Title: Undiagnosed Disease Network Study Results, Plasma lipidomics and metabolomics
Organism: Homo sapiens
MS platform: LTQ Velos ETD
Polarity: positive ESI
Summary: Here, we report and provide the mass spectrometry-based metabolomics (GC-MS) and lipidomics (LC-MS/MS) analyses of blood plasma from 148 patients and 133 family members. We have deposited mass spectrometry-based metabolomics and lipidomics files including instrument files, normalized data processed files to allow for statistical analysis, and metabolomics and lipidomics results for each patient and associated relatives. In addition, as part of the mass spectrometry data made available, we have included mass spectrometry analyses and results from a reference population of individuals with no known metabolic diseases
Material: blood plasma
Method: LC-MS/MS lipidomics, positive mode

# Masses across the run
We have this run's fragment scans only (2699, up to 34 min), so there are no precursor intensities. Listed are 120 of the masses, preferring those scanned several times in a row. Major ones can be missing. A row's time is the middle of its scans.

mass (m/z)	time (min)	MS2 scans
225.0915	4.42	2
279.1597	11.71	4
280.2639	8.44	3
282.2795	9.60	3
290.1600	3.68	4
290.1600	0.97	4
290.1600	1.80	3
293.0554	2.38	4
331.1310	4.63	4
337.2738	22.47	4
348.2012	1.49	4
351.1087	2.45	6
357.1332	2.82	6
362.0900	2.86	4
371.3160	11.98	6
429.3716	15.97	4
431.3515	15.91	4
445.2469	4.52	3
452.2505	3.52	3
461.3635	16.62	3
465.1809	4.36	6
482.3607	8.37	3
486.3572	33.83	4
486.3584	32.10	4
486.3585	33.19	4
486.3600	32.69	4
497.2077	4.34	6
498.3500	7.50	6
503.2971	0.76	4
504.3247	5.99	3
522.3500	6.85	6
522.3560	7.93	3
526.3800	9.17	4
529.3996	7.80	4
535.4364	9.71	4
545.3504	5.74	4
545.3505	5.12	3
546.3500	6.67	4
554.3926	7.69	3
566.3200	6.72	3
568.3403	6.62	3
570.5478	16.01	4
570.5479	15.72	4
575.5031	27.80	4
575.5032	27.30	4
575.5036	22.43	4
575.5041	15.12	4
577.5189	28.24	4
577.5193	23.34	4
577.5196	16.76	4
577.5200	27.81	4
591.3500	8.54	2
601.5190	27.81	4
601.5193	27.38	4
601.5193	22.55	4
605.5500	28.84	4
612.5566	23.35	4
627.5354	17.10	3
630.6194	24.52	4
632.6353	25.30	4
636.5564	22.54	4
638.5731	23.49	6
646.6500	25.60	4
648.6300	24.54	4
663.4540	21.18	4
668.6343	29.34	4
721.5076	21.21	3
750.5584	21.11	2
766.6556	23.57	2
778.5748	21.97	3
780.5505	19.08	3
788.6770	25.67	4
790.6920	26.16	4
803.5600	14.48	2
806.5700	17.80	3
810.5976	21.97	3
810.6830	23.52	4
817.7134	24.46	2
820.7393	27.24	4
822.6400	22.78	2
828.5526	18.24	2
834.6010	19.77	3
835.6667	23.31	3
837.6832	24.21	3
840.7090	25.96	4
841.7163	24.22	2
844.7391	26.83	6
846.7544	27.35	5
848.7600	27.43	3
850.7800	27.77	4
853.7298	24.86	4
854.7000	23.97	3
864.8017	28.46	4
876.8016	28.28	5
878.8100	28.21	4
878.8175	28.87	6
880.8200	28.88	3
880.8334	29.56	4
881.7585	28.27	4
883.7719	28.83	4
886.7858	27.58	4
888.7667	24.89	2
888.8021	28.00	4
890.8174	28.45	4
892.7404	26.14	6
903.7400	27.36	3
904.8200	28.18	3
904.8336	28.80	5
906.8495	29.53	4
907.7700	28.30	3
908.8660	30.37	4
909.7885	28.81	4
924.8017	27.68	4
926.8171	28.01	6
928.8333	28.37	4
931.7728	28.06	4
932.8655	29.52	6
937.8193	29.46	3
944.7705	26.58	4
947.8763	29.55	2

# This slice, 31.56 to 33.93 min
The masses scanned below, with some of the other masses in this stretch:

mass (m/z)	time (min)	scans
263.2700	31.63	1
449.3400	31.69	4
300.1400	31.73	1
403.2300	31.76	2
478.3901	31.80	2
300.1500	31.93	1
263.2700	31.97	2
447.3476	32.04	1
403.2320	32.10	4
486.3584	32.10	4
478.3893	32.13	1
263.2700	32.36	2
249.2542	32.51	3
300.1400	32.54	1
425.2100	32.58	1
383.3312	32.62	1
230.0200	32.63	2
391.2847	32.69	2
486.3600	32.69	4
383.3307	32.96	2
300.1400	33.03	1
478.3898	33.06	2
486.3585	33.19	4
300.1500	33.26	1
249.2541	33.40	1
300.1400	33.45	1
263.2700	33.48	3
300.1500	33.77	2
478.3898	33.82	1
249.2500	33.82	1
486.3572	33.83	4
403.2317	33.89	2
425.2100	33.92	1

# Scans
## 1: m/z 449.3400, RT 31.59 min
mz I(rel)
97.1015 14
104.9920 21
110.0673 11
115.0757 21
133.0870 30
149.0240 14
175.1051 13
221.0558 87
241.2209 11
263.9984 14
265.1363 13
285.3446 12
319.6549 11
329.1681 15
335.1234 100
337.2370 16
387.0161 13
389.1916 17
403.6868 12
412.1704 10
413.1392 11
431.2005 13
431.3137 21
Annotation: Tentative composition C26H45N2O4+. A better scan would help confirm this.

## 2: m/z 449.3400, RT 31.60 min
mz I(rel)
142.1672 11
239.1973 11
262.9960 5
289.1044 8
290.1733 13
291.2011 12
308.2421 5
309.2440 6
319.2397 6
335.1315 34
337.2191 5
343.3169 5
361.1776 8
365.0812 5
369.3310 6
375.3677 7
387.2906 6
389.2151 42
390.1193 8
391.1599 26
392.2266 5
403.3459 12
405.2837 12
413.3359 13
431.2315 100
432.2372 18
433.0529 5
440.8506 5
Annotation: Tentative composition C26H45N2O4+. A better scan would help confirm this. Much of the strong signal is not assigned to this ion.

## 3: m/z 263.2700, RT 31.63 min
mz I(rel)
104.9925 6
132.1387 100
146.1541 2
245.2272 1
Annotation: Tentative composition C14H35N2O2+.
Assigned peaks:
- m/z 132.1387 C7H18NO+ (loss of C7H17NO)

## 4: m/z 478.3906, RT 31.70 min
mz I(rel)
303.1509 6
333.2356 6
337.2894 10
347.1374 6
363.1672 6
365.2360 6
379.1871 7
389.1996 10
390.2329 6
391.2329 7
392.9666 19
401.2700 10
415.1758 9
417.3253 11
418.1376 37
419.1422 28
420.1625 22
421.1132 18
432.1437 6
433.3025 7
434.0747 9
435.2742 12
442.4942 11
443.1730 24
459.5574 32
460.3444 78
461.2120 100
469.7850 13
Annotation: Tentative composition C29H52NO4+. A better scan would help confirm this. Much of the strong signal is not assigned to this ion.

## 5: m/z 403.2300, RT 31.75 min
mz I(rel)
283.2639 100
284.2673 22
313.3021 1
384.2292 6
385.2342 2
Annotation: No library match. Tentative formulas, best first: C24H35O3S+, score 0.32.

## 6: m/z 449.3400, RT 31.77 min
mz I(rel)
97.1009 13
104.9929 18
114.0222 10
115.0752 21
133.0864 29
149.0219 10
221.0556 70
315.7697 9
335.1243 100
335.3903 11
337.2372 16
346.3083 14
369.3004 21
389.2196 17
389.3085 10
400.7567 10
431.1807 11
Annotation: Tentative composition C26H45N2O4+. A better scan would help confirm this.

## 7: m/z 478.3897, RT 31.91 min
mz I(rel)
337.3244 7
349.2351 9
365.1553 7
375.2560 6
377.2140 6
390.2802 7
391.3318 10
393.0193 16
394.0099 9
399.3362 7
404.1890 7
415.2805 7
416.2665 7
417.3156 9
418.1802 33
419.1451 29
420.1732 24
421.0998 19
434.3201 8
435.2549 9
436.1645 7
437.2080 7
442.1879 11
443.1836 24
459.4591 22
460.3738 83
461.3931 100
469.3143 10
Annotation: Tentative composition C29H52NO4+.

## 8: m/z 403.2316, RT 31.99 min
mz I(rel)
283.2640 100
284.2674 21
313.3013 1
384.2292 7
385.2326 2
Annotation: Tentative composition C20H35O8+. A better scan would help confirm this.

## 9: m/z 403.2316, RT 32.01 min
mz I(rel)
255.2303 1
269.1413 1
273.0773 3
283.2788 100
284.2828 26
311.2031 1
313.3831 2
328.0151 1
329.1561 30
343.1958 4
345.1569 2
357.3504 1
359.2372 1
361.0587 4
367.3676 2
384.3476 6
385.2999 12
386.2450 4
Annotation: Tentative composition C20H35O8+. A better scan would help confirm this. Much of the strong signal is not assigned to this ion.

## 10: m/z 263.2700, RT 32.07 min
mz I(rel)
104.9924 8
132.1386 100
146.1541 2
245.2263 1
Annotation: Tentative composition C14H35N2O2+.
Assigned peaks:
- m/z 132.1386 C7H18NO+ (loss of C7H17NO)

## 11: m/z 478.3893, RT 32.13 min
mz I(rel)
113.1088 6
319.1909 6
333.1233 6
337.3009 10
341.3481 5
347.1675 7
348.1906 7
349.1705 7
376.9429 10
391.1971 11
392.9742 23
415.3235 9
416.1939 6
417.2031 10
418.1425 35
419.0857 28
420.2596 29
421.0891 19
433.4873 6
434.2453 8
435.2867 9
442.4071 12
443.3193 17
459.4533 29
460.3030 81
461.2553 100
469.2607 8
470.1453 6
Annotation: Tentative composition C29H52NO4+. Much of the strong signal is not assigned to this ion.

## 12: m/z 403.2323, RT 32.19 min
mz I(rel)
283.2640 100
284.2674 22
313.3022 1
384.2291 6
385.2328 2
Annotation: Tentative composition C20H35O8+.

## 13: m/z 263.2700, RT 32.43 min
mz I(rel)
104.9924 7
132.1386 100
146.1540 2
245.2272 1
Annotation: Tentative composition C14H35N2O2+.
Assigned peaks:
- m/z 132.1386 C7H18NO+ (loss of C7H17NO)

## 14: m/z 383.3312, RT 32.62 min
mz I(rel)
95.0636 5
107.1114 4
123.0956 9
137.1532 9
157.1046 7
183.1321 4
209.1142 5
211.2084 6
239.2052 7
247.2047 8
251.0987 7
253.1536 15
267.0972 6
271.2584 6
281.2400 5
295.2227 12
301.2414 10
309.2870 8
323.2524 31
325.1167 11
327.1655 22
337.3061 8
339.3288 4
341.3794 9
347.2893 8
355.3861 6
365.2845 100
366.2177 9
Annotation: Tentative composition C27H43O+. A better scan would help confirm this.

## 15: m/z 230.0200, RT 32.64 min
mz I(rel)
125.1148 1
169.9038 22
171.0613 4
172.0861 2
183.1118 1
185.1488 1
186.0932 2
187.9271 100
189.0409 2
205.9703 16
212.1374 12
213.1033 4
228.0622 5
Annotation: Likely inorganic or metal-containing ion. A better scan would help confirm this.

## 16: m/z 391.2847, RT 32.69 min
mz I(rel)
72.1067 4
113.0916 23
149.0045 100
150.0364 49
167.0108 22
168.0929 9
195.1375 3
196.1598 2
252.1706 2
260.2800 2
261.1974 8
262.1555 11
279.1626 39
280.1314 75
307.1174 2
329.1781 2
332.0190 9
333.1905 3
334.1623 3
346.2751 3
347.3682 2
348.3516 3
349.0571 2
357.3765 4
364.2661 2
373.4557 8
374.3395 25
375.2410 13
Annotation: Tentative composition C24H39O4+. Much of the strong signal is not assigned to this ion.

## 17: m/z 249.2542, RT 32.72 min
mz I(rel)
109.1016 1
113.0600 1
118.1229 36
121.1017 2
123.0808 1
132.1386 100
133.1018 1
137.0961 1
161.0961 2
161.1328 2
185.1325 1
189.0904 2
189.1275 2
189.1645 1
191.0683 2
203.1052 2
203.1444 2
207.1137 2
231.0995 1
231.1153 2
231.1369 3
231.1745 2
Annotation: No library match. No confident formula. Small ions: 132.1386 C7H18NO+, 118.1229 C6H16NO+.

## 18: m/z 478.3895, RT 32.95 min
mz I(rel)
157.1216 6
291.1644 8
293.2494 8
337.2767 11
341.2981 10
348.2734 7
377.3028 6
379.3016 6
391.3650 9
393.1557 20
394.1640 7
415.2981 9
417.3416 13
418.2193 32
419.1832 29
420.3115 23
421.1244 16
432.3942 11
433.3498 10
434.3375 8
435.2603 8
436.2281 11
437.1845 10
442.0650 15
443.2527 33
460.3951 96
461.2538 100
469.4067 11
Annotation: Tentative composition C29H52NO4+. A better scan would help confirm this. Much of the strong signal is not assigned to this ion.

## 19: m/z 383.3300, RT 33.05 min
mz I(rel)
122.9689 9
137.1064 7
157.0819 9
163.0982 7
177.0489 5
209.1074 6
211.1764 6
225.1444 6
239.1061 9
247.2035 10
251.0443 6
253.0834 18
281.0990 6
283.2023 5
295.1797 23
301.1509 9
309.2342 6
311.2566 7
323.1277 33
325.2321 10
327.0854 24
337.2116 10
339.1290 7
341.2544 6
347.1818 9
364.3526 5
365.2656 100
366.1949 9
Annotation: Tentative composition C27H43O+. A better scan would help confirm this. Much of the strong signal is not assigned to this ion.

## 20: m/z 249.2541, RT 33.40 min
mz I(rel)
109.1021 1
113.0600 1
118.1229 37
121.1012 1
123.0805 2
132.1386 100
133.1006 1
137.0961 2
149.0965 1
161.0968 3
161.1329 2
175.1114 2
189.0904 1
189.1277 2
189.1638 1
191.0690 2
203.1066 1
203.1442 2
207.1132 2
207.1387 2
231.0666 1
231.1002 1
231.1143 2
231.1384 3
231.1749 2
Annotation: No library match. No confident formula. Small ions: 132.1386 C7H18NO+, 118.1229 C6H16NO+.

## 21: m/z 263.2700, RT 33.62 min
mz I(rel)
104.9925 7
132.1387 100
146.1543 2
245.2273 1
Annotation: Tentative composition C14H35N2O2+.
Assigned peaks:
- m/z 132.1387 C7H18NO+ (loss of C7H17NO)

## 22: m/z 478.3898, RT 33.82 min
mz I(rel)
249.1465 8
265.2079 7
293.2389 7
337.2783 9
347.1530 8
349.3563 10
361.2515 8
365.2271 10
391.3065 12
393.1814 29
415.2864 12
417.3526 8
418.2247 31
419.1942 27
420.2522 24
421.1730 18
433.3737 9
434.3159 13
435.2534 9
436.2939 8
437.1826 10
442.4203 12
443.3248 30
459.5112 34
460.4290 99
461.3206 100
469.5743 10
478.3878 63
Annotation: Tentative composition C29H52NO4+. A better scan would help confirm this. Much of the strong signal is not assigned to this ion.

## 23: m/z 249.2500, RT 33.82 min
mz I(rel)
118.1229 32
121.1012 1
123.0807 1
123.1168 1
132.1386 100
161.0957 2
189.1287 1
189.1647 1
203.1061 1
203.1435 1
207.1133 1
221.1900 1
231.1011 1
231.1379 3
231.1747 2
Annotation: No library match. No confident formula.

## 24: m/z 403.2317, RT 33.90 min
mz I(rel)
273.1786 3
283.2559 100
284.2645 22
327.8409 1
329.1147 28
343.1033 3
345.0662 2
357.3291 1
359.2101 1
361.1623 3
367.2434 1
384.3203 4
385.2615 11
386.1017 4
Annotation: Tentative composition C20H35O8+. A better scan would help confirm this. Much of the strong signal is not assigned to this ion.

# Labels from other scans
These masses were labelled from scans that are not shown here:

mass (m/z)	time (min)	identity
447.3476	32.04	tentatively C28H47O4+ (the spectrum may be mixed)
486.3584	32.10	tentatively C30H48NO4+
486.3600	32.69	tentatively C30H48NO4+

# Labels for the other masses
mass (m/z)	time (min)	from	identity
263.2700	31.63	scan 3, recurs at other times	tentatively C14H35N2O2+ (perhaps background, or a peak's tail)
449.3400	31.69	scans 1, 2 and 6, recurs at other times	tentatively C26H45N2O4+ (perhaps background, or a peak's tail)
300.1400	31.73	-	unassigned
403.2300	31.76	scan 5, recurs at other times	unassigned (perhaps background, or a peak's tail)
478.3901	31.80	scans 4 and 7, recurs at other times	tentatively C29H52NO4+ (the spectrum may be mixed) (perhaps background, or a peak's tail)
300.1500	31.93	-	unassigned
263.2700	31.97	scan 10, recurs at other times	tentatively C14H35N2O2+ (perhaps background, or a peak's tail)
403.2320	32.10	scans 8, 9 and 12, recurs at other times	tentatively C20H35O8+ (perhaps background, or a peak's tail)
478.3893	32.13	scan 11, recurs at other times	tentatively C29H52NO4+ (the spectrum may be mixed) (perhaps background, or a peak's tail)
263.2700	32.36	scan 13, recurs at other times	tentatively C14H35N2O2+ (perhaps background, or a peak's tail)
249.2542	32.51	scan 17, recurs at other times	unassigned (perhaps background, or a peak's tail)
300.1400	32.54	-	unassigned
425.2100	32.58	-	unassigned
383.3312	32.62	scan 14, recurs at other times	tentatively C27H43O+ (perhaps background, or a peak's tail)
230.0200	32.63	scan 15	probably an inorganic or metal-containing ion
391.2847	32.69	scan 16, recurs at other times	tentatively C24H39O4+ (the spectrum may be mixed) (perhaps background, or a peak's tail)
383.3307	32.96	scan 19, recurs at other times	tentatively C27H43O+ (the spectrum may be mixed) (perhaps background, or a peak's tail)
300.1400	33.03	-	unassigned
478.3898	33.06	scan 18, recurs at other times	tentatively C29H52NO4+ (the spectrum may be mixed) (perhaps background, or a peak's tail)
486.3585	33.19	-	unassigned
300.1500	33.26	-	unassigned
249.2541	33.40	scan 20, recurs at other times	unassigned (perhaps background, or a peak's tail)
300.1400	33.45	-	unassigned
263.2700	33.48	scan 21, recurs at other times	tentatively C14H35N2O2+ (perhaps background, or a peak's tail)
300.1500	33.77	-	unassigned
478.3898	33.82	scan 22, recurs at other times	tentatively C29H52NO4+ (the spectrum may be mixed) (perhaps background, or a peak's tail)
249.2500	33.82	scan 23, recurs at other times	unassigned (perhaps background, or a peak's tail)
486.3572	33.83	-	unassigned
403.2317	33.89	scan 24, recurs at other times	tentatively C20H35O8+ (the spectrum may be mixed) (perhaps background, or a peak's tail)
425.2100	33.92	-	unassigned